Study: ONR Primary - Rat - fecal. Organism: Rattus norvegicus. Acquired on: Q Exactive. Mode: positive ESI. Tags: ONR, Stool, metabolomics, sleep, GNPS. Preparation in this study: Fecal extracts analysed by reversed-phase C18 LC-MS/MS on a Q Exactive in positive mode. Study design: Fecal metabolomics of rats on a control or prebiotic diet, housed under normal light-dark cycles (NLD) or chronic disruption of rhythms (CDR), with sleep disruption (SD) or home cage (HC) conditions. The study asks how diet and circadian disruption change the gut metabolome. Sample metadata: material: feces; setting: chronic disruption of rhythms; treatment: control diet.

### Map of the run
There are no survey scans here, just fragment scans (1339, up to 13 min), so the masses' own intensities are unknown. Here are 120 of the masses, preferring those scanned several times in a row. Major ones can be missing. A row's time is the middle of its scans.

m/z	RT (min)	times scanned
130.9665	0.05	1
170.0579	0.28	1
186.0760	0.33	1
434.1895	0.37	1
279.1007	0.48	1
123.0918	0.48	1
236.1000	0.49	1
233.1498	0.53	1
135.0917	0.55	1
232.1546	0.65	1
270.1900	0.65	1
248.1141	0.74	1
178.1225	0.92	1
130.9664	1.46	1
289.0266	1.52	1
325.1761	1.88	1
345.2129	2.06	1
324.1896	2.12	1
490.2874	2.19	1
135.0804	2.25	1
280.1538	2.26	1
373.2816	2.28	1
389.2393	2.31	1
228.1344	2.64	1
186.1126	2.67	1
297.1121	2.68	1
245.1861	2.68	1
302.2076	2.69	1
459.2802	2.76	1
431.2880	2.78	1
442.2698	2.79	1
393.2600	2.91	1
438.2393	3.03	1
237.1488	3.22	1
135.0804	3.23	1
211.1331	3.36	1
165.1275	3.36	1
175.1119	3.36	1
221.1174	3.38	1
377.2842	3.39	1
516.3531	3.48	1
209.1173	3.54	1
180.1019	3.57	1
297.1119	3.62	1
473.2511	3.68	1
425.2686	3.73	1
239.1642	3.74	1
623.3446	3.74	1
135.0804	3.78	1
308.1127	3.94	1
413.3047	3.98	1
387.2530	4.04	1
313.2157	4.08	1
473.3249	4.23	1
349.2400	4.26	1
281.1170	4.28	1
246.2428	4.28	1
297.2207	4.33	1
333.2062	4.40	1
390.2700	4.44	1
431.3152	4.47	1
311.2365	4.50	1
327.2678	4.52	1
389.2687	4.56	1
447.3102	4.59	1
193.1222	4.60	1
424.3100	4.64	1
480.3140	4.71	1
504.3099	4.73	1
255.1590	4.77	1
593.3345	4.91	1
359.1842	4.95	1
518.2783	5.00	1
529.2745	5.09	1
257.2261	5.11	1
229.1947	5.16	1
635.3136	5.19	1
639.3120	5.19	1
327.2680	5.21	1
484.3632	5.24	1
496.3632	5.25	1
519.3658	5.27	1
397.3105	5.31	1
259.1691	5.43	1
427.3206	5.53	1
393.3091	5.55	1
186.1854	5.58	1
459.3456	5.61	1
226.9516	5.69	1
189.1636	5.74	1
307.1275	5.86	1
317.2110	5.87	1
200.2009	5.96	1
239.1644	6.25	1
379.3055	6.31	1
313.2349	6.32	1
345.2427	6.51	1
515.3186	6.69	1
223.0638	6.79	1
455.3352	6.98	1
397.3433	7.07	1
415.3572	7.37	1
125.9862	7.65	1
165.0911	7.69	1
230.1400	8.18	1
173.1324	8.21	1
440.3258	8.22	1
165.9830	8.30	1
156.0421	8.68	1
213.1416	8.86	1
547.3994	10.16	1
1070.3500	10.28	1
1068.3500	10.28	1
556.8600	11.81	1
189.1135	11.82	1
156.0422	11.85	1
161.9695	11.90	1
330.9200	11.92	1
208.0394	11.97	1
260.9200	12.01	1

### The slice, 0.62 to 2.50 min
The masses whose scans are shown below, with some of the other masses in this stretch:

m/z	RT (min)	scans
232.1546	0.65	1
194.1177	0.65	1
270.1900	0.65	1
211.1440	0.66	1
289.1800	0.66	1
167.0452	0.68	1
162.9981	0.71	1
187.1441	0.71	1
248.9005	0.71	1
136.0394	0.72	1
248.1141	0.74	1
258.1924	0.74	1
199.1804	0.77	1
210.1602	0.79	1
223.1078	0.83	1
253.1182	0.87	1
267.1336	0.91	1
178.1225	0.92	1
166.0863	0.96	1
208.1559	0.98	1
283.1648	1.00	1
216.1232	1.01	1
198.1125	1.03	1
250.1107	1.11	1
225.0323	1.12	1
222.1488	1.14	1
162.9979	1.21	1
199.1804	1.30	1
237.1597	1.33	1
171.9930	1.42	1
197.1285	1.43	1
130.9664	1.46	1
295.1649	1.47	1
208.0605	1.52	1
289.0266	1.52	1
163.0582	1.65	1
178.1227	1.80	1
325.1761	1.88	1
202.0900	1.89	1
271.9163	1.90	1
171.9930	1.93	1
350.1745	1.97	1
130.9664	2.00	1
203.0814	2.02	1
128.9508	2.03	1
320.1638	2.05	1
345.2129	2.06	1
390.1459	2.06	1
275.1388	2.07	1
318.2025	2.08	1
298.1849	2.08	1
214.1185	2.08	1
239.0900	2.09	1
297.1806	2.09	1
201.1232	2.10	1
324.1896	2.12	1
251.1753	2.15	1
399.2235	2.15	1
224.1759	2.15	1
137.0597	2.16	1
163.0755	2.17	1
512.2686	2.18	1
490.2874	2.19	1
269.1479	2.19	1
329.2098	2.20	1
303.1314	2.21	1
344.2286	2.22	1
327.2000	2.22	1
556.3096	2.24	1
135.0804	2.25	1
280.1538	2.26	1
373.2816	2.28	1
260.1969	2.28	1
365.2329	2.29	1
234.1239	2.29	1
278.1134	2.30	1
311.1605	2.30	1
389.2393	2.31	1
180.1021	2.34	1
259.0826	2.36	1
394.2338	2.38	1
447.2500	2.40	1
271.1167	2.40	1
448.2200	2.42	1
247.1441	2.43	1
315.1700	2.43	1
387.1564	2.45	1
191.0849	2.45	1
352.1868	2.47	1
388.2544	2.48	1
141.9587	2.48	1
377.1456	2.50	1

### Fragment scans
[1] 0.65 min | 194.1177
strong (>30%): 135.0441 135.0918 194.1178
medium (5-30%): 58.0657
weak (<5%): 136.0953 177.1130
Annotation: Ion formula probably C11H16NO2+.

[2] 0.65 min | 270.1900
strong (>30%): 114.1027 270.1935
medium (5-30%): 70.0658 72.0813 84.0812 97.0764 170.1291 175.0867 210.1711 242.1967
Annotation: Low-mass fragments fit 114.1027 C5H12N3+, 84.0812 C5H10N+, 72.0813 C4H10N+, 70.0658 C4H8N+.

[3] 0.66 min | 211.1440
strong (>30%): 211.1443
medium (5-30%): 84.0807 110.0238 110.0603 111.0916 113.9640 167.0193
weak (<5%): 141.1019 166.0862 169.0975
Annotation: C11H19N2O2+; most likely C11H18N2O2 as [M+H]+. No structure assigned.
Peak formulas, by exact mass: 211.1443: C11H19N2O2+ precursor | 169.0975: C8H13N2O2+ loss of C3H6 | 166.0862: C9H12NO2+ loss of C2H7N | 141.1019: C7H13N2O+ loss of C4H6O | 111.0916: C6H11N2+ loss of C5H8O2 | 110.0603: C6H8NO+ loss of C5H11NO | 110.0238: C5H4NO2+ loss of C6H15N | 84.0807: C5H10N+ loss of C6H9NO2

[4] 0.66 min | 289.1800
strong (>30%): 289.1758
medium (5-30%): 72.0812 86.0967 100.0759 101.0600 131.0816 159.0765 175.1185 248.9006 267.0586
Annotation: Low-mass fragments fit 101.0600 C5H9O2+, 100.0759 C5H10NO+, 86.0967 C5H12N+, 72.0812 C4H10N+. Possible markers: 86.0967 (leucine or isoleucine immonium).

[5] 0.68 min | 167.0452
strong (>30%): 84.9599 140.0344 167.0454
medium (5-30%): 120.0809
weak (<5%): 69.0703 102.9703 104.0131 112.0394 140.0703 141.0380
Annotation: C7H7N2O3+; most likely C7H6N2O3 as [M+H]+. No structure assigned. Likely class: Pyridines and derivatives.
Peak formulas, by exact mass: 167.0454: C7H7N2O3+ precursor | 140.0344: C6H6NO3+ loss of HCN
Possible structures for C7H6N2O3 [M+H]+ (probability): 12% 6-carbamoylpyridine-2-carboxylic acid, NC(=O)c1cccc(C(=O)O)n1 | 8% 2-carbamoylpyridine-4-carboxylic acid, NC(=O)c1cc(C(=O)O)ccn1 | 80% something else

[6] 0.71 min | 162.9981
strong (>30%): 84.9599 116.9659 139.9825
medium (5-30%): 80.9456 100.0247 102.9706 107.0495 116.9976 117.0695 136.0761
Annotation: Likely inorganic or metal-containing ion.

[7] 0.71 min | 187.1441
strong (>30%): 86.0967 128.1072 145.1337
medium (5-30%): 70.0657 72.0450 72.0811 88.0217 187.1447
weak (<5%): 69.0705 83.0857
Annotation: Putatively N-(5-acetamidopentyl)acetamide (C9H18N2O2, [M+H]+): CC(=O)NCCCCCNC(C)=O. Class: Organic acids and derivatives / Carboxylic acids and derivatives.
Peak formulas, by exact mass: 187.1447: C9H19N2O2+ precursor | 145.1337: C7H17N2O+ loss of C2H2O | 128.1072: C7H14NO+ (*CCCCCNC(C)=O) | 86.0967: C5H12N+ loss of C4H7NO2 | 72.0811: C4H10N+ loss of C5H9NO2 | 72.0450: C3H6NO+ loss of C6H13NO | 69.0705: C5H9+ loss of C4H10N2O2

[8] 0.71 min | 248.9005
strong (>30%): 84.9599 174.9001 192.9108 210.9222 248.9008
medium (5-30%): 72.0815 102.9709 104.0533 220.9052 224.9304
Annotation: Likely inorganic or metal-containing ion.

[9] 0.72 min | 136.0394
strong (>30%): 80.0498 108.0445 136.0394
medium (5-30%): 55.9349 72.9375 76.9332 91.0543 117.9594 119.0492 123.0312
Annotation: 5-Aminosalicylic acid, Nc1ccc(O)c(C(=O)O)c1; C7H7NO3, [M+H-H2O]+. No standard was run. Likely class: Benzene and substituted derivatives.
Peak formulas, by exact mass: 136.0394: C7H6NO2+ precursor | 123.0312: C6H5NO2+• | 108.0445: C6H6NO+ loss of CO | 80.0498: C5H6N+ loss of C2O2
Possible structures for C7H7NO3 [M+H-H2O]+ (probability): 90% 5-Aminosalicylic acid, Nc1ccc(O)c(C(=O)O)c1 | 10% something else

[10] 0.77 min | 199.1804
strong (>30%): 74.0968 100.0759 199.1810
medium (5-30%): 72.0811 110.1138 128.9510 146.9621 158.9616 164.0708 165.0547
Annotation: C11H23N2O+; most likely C11H22N2O as [M+H]+. No structure assigned. Likely class: Organic carbonic acids and derivatives.
Peak formulas, by exact mass: 199.1810: C11H23N2O+ precursor | 100.0759: C5H10NO+ loss of C6H13N | 74.0968: C4H12N+ loss of C7H11NO | 72.0811: C4H10N+ loss of C7H13NO
Possible structures for C11H22N2O [M+H]+ (probability): 18% 3-cyclohexyl-1,1-diethylurea, CCN(CC)C(=O)NC1CCCCC1 | 82% something else

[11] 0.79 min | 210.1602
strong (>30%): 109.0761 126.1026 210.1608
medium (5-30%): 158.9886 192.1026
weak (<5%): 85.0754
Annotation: C11H20N3O+; most likely C11H19N3O as [M+H]+. No structure assigned. Likely class: Fatty Acyls.
Peak formulas, by exact mass: 210.1608: C11H20N3O+ precursor | 126.1026: C6H12N3+ loss of C5H8O | 109.0761: C6H9N2+ loss of C5H11NO | 85.0754: C4H9N2+ loss of C7H11NO

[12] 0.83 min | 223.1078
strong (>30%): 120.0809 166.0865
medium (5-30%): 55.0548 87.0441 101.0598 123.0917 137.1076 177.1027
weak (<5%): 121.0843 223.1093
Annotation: Level 3: C11H14N2O3 | [M+H]+ | Glycyl-L-phenylalanine or isomer | NCC(=O)NC(Cc1ccccc1)C(=O)O. Class: Organic acids and derivatives > Carboxylic acids and derivatives.
Peak formulas, by exact mass: 223.1093: C11H15N2O3+ precursor | 177.1027: C10H13N2O+ loss of CH2O2 | 166.0865: C9H12NO2+ loss of C2H3NO | 120.0809: C8H10N+ loss of C3H5NO3

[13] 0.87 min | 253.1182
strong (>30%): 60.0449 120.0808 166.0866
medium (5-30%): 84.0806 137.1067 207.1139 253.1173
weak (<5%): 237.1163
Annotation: C12H16N2O4, [M+H]+: Ser-phe or an isomer (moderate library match). NC(CO)C(=O)NC(Cc1ccccc1)C(=O)O. Class: Organic acids and derivatives / Carboxylic acids and derivatives.
Peak formulas, by exact mass: 253.1173: C12H17N2O4+ precursor | 207.1139: C11H15N2O2+ loss of CH2O2 | 166.0866: C9H12NO2+ loss of C3H5NO2 | 120.0808: C8H10N+ loss of C4H7NO4 | 84.0806: C5H10N+ loss of C7H7NO4 | 60.0449: C2H6NO+ loss of C10H11NO3

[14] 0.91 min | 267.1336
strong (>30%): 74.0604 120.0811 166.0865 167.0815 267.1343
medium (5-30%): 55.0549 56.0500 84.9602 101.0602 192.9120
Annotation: C13H19N2O4+; most likely C13H18N2O4 as [M+H]+. No structure assigned. Likely class: Carboxylic acids and derivatives.
Peak formulas, by exact mass: 267.1343: C13H19N2O4+ precursor | 167.0815: C8H11N2O2+ loss of C5H8O2 | 166.0865: C9H12NO2+ loss of C4H7NO2 | 120.0811: C8H10N+ loss of C5H9NO4 | 101.0602: C5H9O2+ loss of C8H10N2O2 | 74.0604: C3H8NO+ loss of C10H11NO3 | 56.0500: C3H6N+ | 55.0549: C4H7+

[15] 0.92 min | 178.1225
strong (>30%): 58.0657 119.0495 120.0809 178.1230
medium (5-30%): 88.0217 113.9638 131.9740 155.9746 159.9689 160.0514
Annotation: Composition C11H16NO+; not identified further.
Peak formulas, by exact mass: 178.1230: C11H16NO+ precursor | 120.0809: C8H10N+ loss of C3H6O | 119.0495: C8H7O+ loss of C3H9N | 58.0657: C3H8N+ loss of C8H8O
Possible structures for C11H16NO [M]+ (probability): 38% (2-formylphenyl)methyl-trimethylazanium, C[N+](C)(C)Cc1ccccc1C=O | 17% trimethyl(phenacyl)azanium, C[N+](C)(C)CC(=O)c1ccccc1 | 5% (3-formylphenyl)methyl-trimethylazanium, C[N+](C)(C)Cc1cccc(C=O)c1 | 5% (4-formylphenyl)methyl-trimethylazanium, C[N+](C)(C)Cc1ccc(C=O)cc1 | 4% trimethyl-(4-methylbenzoyl)azanium, Cc1ccc(C(=O)[N+](C)(C)C)cc1 | 31% something else

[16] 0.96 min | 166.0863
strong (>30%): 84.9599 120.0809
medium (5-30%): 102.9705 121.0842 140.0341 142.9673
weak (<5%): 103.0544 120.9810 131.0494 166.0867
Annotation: C9H12NO2+; most likely C9H11NO2 as [M+H]+. No structure assigned.
Peak formulas, by exact mass: 166.0867: C9H12NO2+ precursor | 120.0809: C8H10N+ loss of CH2O2
Possible structures for C9H11NO2 [M+H]+ (probability): 46% Phenylalanine, NC(Cc1ccccc1)C(=O)O | 54% something else

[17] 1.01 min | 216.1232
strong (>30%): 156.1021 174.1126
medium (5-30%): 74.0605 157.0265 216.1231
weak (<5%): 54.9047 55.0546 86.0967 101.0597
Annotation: Composition C10H18NO4+; not identified further.
Peak formulas, by exact mass: 216.1231: C10H18NO4+ precursor | 174.1126: C8H16NO3+ loss of C2H2O | 156.1021: C8H14NO2+ loss of C2H4O2 | 74.0605: C3H8NO+ loss of C7H10O3

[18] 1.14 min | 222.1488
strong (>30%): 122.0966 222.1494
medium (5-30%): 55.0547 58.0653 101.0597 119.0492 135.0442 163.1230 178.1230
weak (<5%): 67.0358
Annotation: Composition C13H20NO2+; not identified further.
Peak formulas, by exact mass: 222.1494: C13H20NO2+ precursor | 178.1230: C11H16NO+ loss of C2H4O | 135.0442: C8H7O2+ loss of C5H13N | 122.0966: C8H12N+ loss of C5H8O2 | 119.0492: C8H7O+ loss of C5H13NO | 101.0597: C5H9O2+ loss of C8H11N | 58.0653: C3H8N+ loss of C10H12O2 | 55.0547: C4H7+ loss of C9H13NO2

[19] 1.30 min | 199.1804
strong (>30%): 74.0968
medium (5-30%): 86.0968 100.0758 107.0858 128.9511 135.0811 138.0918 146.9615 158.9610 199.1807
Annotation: C11H23N2O+; most likely C11H22N2O as [M+H]+. No structure assigned. Likely class: Organic carbonic acids and derivatives.
Peak formulas, by exact mass: 199.1807: C11H23N2O+ precursor | 107.0858: C8H11+ | 100.0758: C5H10NO+ loss of C6H13N | 86.0968: C5H12N+ loss of C6H11NO | 74.0968: C4H12N+ loss of C7H11NO
Possible structures for C11H22N2O [M+H]+ (probability): 18% 3-cyclohexyl-1,1-diethylurea, CCN(CC)C(=O)NC1CCCCC1 | 82% something else

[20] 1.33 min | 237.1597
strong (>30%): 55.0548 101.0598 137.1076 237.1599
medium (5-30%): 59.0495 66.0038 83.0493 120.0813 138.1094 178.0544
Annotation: Composition C13H21N2O2+; not identified further.
Peak formulas, by exact mass: 237.1599: C13H21N2O2+ precursor | 137.1076: C8H13N2+ loss of C5H8O2 | 120.0813: C8H10N+ loss of C5H11NO2 | 101.0598: C5H9O2+ loss of C8H12N2 | 83.0493: C5H7O+ loss of C8H14N2O | 59.0495: C3H7O+ loss of C10H14N2O | 55.0548: C4H7+ loss of C9H14N2O2

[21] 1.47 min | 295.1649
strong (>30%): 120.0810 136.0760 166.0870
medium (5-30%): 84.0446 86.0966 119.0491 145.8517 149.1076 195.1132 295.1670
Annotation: Formula C15H22N2O4, ion [M+H]+. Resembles H-Tyr-Leu-OH (C(CC(C)C)(NC(=O)C(N)Cc1ccc(O)cc1)C(=O)O) but not peak for peak; possibly an isomer. (Organic acids and derivatives > Carboxylic acids and derivatives).
Peak formulas, by exact mass: 295.1670: C15H23N2O4+ precursor | 166.0870: C9H12NO2+ loss of C6H11NO2 | 136.0760: C8H10NO+ loss of C7H13NO3 | 120.0810: C8H10N+ loss of C7H13NO4 | 119.0491: C8H7O+ loss of C7H16N2O3 | 86.0966: C5H12N+ | 84.0446: C4H6NO+

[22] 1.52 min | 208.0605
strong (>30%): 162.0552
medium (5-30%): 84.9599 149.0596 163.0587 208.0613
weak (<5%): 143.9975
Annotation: C10H10NO4+; most likely C10H9NO4 as [M+H]+. No structure assigned.
Peak formulas, by exact mass: 208.0613: C10H10NO4+ precursor | 162.0552: C9H8NO2+ loss of CH2O2 | 149.0596: C9H9O2+ loss of CHNO2

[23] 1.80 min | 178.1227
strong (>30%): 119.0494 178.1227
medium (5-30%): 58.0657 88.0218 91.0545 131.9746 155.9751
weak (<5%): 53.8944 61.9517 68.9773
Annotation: Composition C11H16NO+; not identified further.
Peak formulas, by exact mass: 178.1227: C11H16NO+ precursor | 119.0494: C8H7O+ loss of C3H9N | 91.0545: C7H7+ loss of C4H9NO | 58.0657: C3H8N+ loss of C8H8O
Possible structures for C11H16NO [M]+ (probability): 23% trimethyl(phenacyl)azanium, C[N+](C)(C)CC(=O)c1ccccc1 | 18% (3-formylphenyl)methyl-trimethylazanium, C[N+](C)(C)Cc1cccc(C=O)c1 | 17% (2-formylphenyl)methyl-trimethylazanium, C[N+](C)(C)Cc1ccccc1C=O | 4% (4-formylphenyl)methyl-trimethylazanium, C[N+](C)(C)Cc1ccc(C=O)cc1 | 38% something else

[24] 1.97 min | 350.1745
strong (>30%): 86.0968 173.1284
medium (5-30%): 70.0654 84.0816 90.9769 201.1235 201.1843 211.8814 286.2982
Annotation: C14H28N3O5S+; most likely C14H27N3O5S as [M+H]+. No structure assigned. Likely class: Carboxylic acids and derivatives.
Peak formulas, by exact mass: 201.1235: C9H17N2O3+ loss of C5H11NO2S | 173.1284: C8H17N2O2+ loss of C6H11NO3S | 86.0968: C5H12N+ | 84.0816: C5H10N+ | 70.0654: C4H8N+
Possible structures for C14H27N3O5S [M+H]+ (probability): 11% Ser-Ile-Met, CCC(C)C(NC(=O)C(N)CO)C(=O)NC(CCSC)C(=O)O | 6% Ser-Leu-Met, CSCCC(NC(=O)C(CC(C)C)NC(=O)C(N)CO)C(=O)O | 83% something else

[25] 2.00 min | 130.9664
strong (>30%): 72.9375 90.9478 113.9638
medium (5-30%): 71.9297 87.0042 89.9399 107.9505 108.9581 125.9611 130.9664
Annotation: Likely inorganic or metal-containing ion.

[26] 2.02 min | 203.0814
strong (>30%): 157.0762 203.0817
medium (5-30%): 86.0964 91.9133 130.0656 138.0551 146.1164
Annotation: C11H11N2O2+; most likely C11H10N2O2 as [M+H]+. No structure assigned.
Peak formulas, by exact mass: 203.0817: C11H11N2O2+ precursor | 157.0762: C10H9N2+ loss of CH2O2 | 138.0551: C7H8NO2+ loss of C4H3N | 130.0656: C9H8N+ loss of C2H3NO2

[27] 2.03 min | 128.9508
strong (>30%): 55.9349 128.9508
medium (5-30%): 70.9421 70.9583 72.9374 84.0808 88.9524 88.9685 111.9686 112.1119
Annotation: Likely inorganic or metal-containing ion.

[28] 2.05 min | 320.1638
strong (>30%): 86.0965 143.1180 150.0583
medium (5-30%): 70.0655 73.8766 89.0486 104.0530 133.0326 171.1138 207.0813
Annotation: C13H26N3O4S+; most likely C13H25N3O4S as [M+H]+. No structure assigned. Likely class: Carboxylic acids and derivatives.
Peak formulas, by exact mass: 171.1138: C8H15N2O2+ loss of C5H11NO2S | 150.0583: C5H12NO2S+ loss of C8H14N2O2 | 143.1180: C7H15N2O+ loss of C6H11NO3S | 133.0326: C5H9O2S+ loss of C8H17N3O2 | 104.0530: C4H10NS+ | 86.0965: C5H12N+ | 70.0655: C4H8N+
Possible structures for C13H25N3O4S [M+H]+ (probability): 49% Ile-Gly-Met, CCC(C)C(N)C(=O)NCC(=O)NC(CCSC)C(=O)O | 51% something else

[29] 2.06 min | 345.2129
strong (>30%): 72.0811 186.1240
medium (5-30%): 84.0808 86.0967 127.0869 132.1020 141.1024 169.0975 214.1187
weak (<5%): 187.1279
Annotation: C15H29N4O5+; most likely C15H28N4O5 as [M+H]+. No structure assigned.
Peak formulas, by exact mass: 214.1187: C9H16N3O3+ loss of C6H13NO2 | 186.1240: C8H16N3O2+ loss of C7H13NO3 | 169.0975: C8H13N2O2+ loss of C7H16N2O3 | 141.1024: C7H13N2O+ | 132.1020: C6H14NO2+ | 127.0869: C6H11N2O+ | 86.0967: C5H12N+ | 84.0808: C5H10N+ | 72.0811: C4H10N+
Possible structures for C15H28N4O5 [M+H]+ (probability): 11% Asn-Val-Ile, CCC(C)C(NC(=O)C(NC(=O)C(N)CC(N)=O)C(C)C)C(=O)O | 5% Asn-Val-Leu, CC(C)CC(NC(=O)C(NC(=O)C(N)CC(N)=O)C(C)C)C(=O)O | 84% something else

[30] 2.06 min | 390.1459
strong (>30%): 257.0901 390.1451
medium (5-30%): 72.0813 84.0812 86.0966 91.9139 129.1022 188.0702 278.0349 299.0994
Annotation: Low-mass fragments fit 86.0966 C5H12N+, 84.0812 C5H10N+, 72.0813 C4H10N+. Possible markers: 86.0966 (leucine or isoleucine immonium), 84.0812 (lysine or pipecolate immonium). Ranked ion formulas (unconfirmed): C17H25N3NaO4S+, score 0.12.

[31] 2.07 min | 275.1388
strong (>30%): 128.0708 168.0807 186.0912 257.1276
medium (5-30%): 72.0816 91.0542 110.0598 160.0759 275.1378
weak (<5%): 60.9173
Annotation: C15H19N2O3+; most likely C15H18N2O3 as [M+H]+. No structure assigned.
Peak formulas, by exact mass: 275.1378: C15H19N2O3+ precursor | 186.0912: C12H12NO+ loss of C3H7NO2 | 168.0807: C12H10N+ loss of C3H9NO3 | 160.0759: C10H10NO+ loss of C5H9NO2 | 128.0708: C6H10NO2+ loss of C9H9NO | 110.0598: C6H8NO+ loss of C9H11NO2 | 91.0542: C7H7+ loss of C8H12N2O3 | 72.0816: C4H10N+

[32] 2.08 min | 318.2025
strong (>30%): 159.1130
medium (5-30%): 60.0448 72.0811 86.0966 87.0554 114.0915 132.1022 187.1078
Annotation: C14H28N3O5+; most likely C14H27N3O5 as [M+H]+. No structure assigned. Likely class: Carboxylic acids and derivatives.
Peak formulas, by exact mass: 187.1078: C8H15N2O3+ loss of C6H13NO2 | 159.1130: C7H15N2O2+ loss of C7H13NO3 | 132.1022: C6H14NO2+ loss of C8H14N2O3 | 114.0915: C6H12NO+ | 87.0554: C3H7N2O+ | 86.0966: C5H12N+ | 72.0811: C4H10N+ | 60.0448: C2H6NO+
Possible structures for C14H27N3O5 [M+H]+ (probability): 15% Ser-Val-Leu, CC(C)CC(NC(=O)C(NC(=O)C(N)CO)C(C)C)C(=O)O | 12% Ser-Val-Ile, CCC(C)C(NC(=O)C(NC(=O)C(N)CO)C(C)C)C(=O)O | 73% something else

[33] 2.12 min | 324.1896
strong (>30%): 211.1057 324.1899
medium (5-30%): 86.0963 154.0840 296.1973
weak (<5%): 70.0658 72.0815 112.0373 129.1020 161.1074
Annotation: C14H27N3NaO4+; most likely C14H27N3O4 as [M+Na]+. No structure assigned.
Peak formulas, by exact mass: 324.1899: C14H27N3NaO4+ precursor | 211.1057: C8H16N2NaO3+ loss of C6H11NO | 161.1074: C10H13N2+ | 154.0840: C6H13NNaO2+ loss of C8H14N2O2 | 129.1020: C6H13N2O+ loss of C8H14NNaO3 | 112.0373: C3H7NNaO2+ | 86.0963: C5H12N+ | 72.0815: C4H10N+ | 70.0658: C4H8N+

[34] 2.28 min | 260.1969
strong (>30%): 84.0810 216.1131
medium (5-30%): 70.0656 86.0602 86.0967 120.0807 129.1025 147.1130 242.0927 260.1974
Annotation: C12H26N3O3+; most likely C12H25N3O3 as [M+H]+. No structure assigned. Likely class: Carboxylic acids and derivatives.
Peak formulas, by exact mass: 260.1974: C12H26N3O3+ precursor | 147.1130: C6H15N2O2+ loss of C6H11NO | 129.1025: C6H13N2O+ loss of C6H13NO2 | 120.0807: C8H10N+ | 86.0967: C5H12N+ loss of C7H14N2O3 | 86.0602: C4H8NO+ loss of C8H18N2O2 | 84.0810: C5H10N+ loss of C7H16N2O3 | 70.0656: C4H8N+ loss of C8H18N2O3

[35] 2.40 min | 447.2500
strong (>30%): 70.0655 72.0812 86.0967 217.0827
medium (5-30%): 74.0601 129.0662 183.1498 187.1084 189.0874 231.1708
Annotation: Low-mass fragments fit 129.0662 C5H9N2O2+, 86.0967 C5H12N+, 74.0601 C3H8NO+, 72.0812 C4H10N+, 70.0655 C4H8N+. Possible markers: 86.0967 (leucine or isoleucine immonium), 70.0655 (proline immonium). Ranked ion formulas (unconfirmed): C24H35N2O6+, score 0.29.

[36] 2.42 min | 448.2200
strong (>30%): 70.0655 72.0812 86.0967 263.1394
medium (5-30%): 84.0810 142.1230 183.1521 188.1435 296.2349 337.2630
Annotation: C21H30N5O6+; most likely C21H29N5O6 as [M+H]+. No structure assigned. Likely class: Polypeptides.
Peak formulas, by exact mass: 263.1394: C14H19N2O3+ loss of C7H11N3O3 | 188.1435: C13H18N+ | 142.1230: C8H16NO+ | 86.0967: C5H12N+ | 84.0810: C5H10N+ | 72.0812: C4H10N+ | 70.0655: C4H8N+
Possible structures for C21H29N5O6 [M+H]+ (probability): 13% CC(NC(=O)C(N)CC(N)=O)C(=O)N1CCCC1C(=O)NC(Cc1ccccc1)C(=O)O (in silico) | 10% NCC(=O)NC(CCC(N)=O)C(=O)N1CCCC1C(=O)NC(Cc1ccccc1)C(=O)O | 77% something else

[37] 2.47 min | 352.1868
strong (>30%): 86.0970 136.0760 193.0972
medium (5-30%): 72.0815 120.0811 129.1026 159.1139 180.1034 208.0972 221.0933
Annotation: C17H26N3O5+; most likely C17H25N3O5 as [M+H]+. No structure assigned.
Peak formulas, by exact mass: 221.0933: C11H13N2O3+ loss of C6H13NO2 | 208.0972: C11H14NO3+ loss of C6H12N2O2 | 193.0972: C10H13N2O2+ loss of C7H13NO3 | 159.1139: C7H15N2O2+ loss of C10H11NO3 | 136.0760: C8H10NO+ | 129.1026: C6H13N2O+ | 120.0811: C8H10N+ | 86.0970: C5H12N+ | 72.0815: C4H10N+
Possible structures for C17H25N3O5 [M+H]+ (probability): 11% Gly-Tyr-Ile, CCC(C)C(NC(=O)C(Cc1ccc(O)cc1)NC(=O)CN)C(=O)O | 10% Gly-Tyr-Leu, CC(C)CC(NC(=O)C(Cc1ccc(O)cc1)NC(=O)CN)C(=O)O | 79% something else

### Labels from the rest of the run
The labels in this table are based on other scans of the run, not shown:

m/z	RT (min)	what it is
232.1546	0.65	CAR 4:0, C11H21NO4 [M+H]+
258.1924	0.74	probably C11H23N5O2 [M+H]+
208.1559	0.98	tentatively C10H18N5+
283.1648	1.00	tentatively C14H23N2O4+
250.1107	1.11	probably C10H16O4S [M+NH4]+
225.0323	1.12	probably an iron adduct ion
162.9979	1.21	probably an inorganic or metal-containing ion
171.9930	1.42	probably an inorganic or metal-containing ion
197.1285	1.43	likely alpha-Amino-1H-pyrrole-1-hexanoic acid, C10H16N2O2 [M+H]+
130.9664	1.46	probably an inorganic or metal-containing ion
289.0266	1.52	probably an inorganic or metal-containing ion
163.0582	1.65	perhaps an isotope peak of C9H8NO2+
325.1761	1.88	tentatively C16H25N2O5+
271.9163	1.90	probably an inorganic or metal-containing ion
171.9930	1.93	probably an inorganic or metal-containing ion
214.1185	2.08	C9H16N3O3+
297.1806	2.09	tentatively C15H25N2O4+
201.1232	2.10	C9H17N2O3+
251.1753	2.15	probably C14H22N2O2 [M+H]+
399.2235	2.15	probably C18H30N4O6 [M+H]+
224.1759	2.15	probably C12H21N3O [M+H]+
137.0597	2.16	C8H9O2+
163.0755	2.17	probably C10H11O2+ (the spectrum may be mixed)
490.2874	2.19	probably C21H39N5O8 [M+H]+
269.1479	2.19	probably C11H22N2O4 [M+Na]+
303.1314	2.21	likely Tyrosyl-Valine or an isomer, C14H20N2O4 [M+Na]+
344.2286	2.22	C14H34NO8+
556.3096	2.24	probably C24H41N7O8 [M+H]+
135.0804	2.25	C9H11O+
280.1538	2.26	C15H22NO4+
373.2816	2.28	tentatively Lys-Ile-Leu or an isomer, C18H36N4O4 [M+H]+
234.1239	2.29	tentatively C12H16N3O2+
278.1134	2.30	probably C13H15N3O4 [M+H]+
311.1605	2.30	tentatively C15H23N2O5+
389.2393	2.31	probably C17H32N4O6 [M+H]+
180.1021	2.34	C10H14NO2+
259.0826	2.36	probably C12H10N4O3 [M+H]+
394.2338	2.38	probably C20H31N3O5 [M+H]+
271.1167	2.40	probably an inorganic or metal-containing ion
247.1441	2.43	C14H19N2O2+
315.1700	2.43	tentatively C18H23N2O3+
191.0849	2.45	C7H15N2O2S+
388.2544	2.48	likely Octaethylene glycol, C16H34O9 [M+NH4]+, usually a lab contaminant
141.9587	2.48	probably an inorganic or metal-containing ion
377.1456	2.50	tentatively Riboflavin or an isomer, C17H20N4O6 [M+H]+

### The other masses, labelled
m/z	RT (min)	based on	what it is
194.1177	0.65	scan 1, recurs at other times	tentatively C11H16NO2+ (perhaps background, or a peak's tail)
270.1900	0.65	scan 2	no label
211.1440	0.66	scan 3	probably C11H18N2O2 [M+H]+
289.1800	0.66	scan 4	no label
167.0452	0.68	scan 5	probably C7H6N2O3 [M+H]+
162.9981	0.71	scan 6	probably an inorganic or metal-containing ion
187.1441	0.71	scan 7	putatively N-(5-acetamidopentyl)acetamide, C9H18N2O2 [M+H]+
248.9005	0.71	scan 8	probably an inorganic or metal-containing ion
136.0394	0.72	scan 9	5-Aminosalicylic acid, C7H7NO3 [M+H-H2O]+
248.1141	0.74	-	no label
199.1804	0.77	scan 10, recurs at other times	probably C11H22N2O [M+H]+ (perhaps background, or a peak's tail)
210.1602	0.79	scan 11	probably C11H19N3O [M+H]+
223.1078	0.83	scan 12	tentatively Glycyl-L-phenylalanine or an isomer, C11H14N2O3 [M+H]+
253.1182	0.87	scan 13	tentatively Ser-phe or an isomer, C12H16N2O4 [M+H]+
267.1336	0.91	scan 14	probably C13H18N2O4 [M+H]+
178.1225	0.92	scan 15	C11H16NO+
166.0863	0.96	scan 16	probably C9H11NO2 [M+H]+
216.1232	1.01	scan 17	C10H18NO4+
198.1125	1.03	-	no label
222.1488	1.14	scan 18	C13H20NO2+
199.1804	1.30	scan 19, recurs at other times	probably C11H22N2O [M+H]+ (perhaps background, or a peak's tail)
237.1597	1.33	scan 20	C13H21N2O2+
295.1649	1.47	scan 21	tentatively H-Tyr-Leu-OH or an isomer, C15H22N2O4 [M+H]+
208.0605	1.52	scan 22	probably C10H9NO4 [M+H]+
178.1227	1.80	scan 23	C11H16NO+
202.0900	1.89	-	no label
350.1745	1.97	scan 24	probably C14H27N3O5S [M+H]+
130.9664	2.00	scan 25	probably an inorganic or metal-containing ion
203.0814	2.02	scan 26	probably C11H10N2O2 [M+H]+
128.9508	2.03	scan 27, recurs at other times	probably an inorganic or metal-containing ion (perhaps background, or a peak's tail)
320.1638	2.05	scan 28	probably C13H25N3O4S [M+H]+
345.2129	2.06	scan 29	probably C15H28N4O5 [M+H]+
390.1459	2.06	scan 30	no label
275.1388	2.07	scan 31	probably C15H18N2O3 [M+H]+
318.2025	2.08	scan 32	probably C14H27N3O5 [M+H]+
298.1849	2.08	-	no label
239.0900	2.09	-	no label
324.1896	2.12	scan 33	probably C14H27N3O4 [M+Na]+
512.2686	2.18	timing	probably [M+Na]+ of the molecule that gives 490.2874 (C21H39N5O8)
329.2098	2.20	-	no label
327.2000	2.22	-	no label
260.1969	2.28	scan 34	probably C12H25N3O3 [M+H]+
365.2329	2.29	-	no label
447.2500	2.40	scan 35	no label
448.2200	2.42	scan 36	probably C21H29N5O6 [M+H]+
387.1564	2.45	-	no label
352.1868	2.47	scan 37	probably C17H25N3O5 [M+H]+

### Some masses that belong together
- At 2.19 min, 2 masses probably come from one molecule, C21H39N5O8: 490.2874 [M+H]+ and 512.2686 [M+Na]+.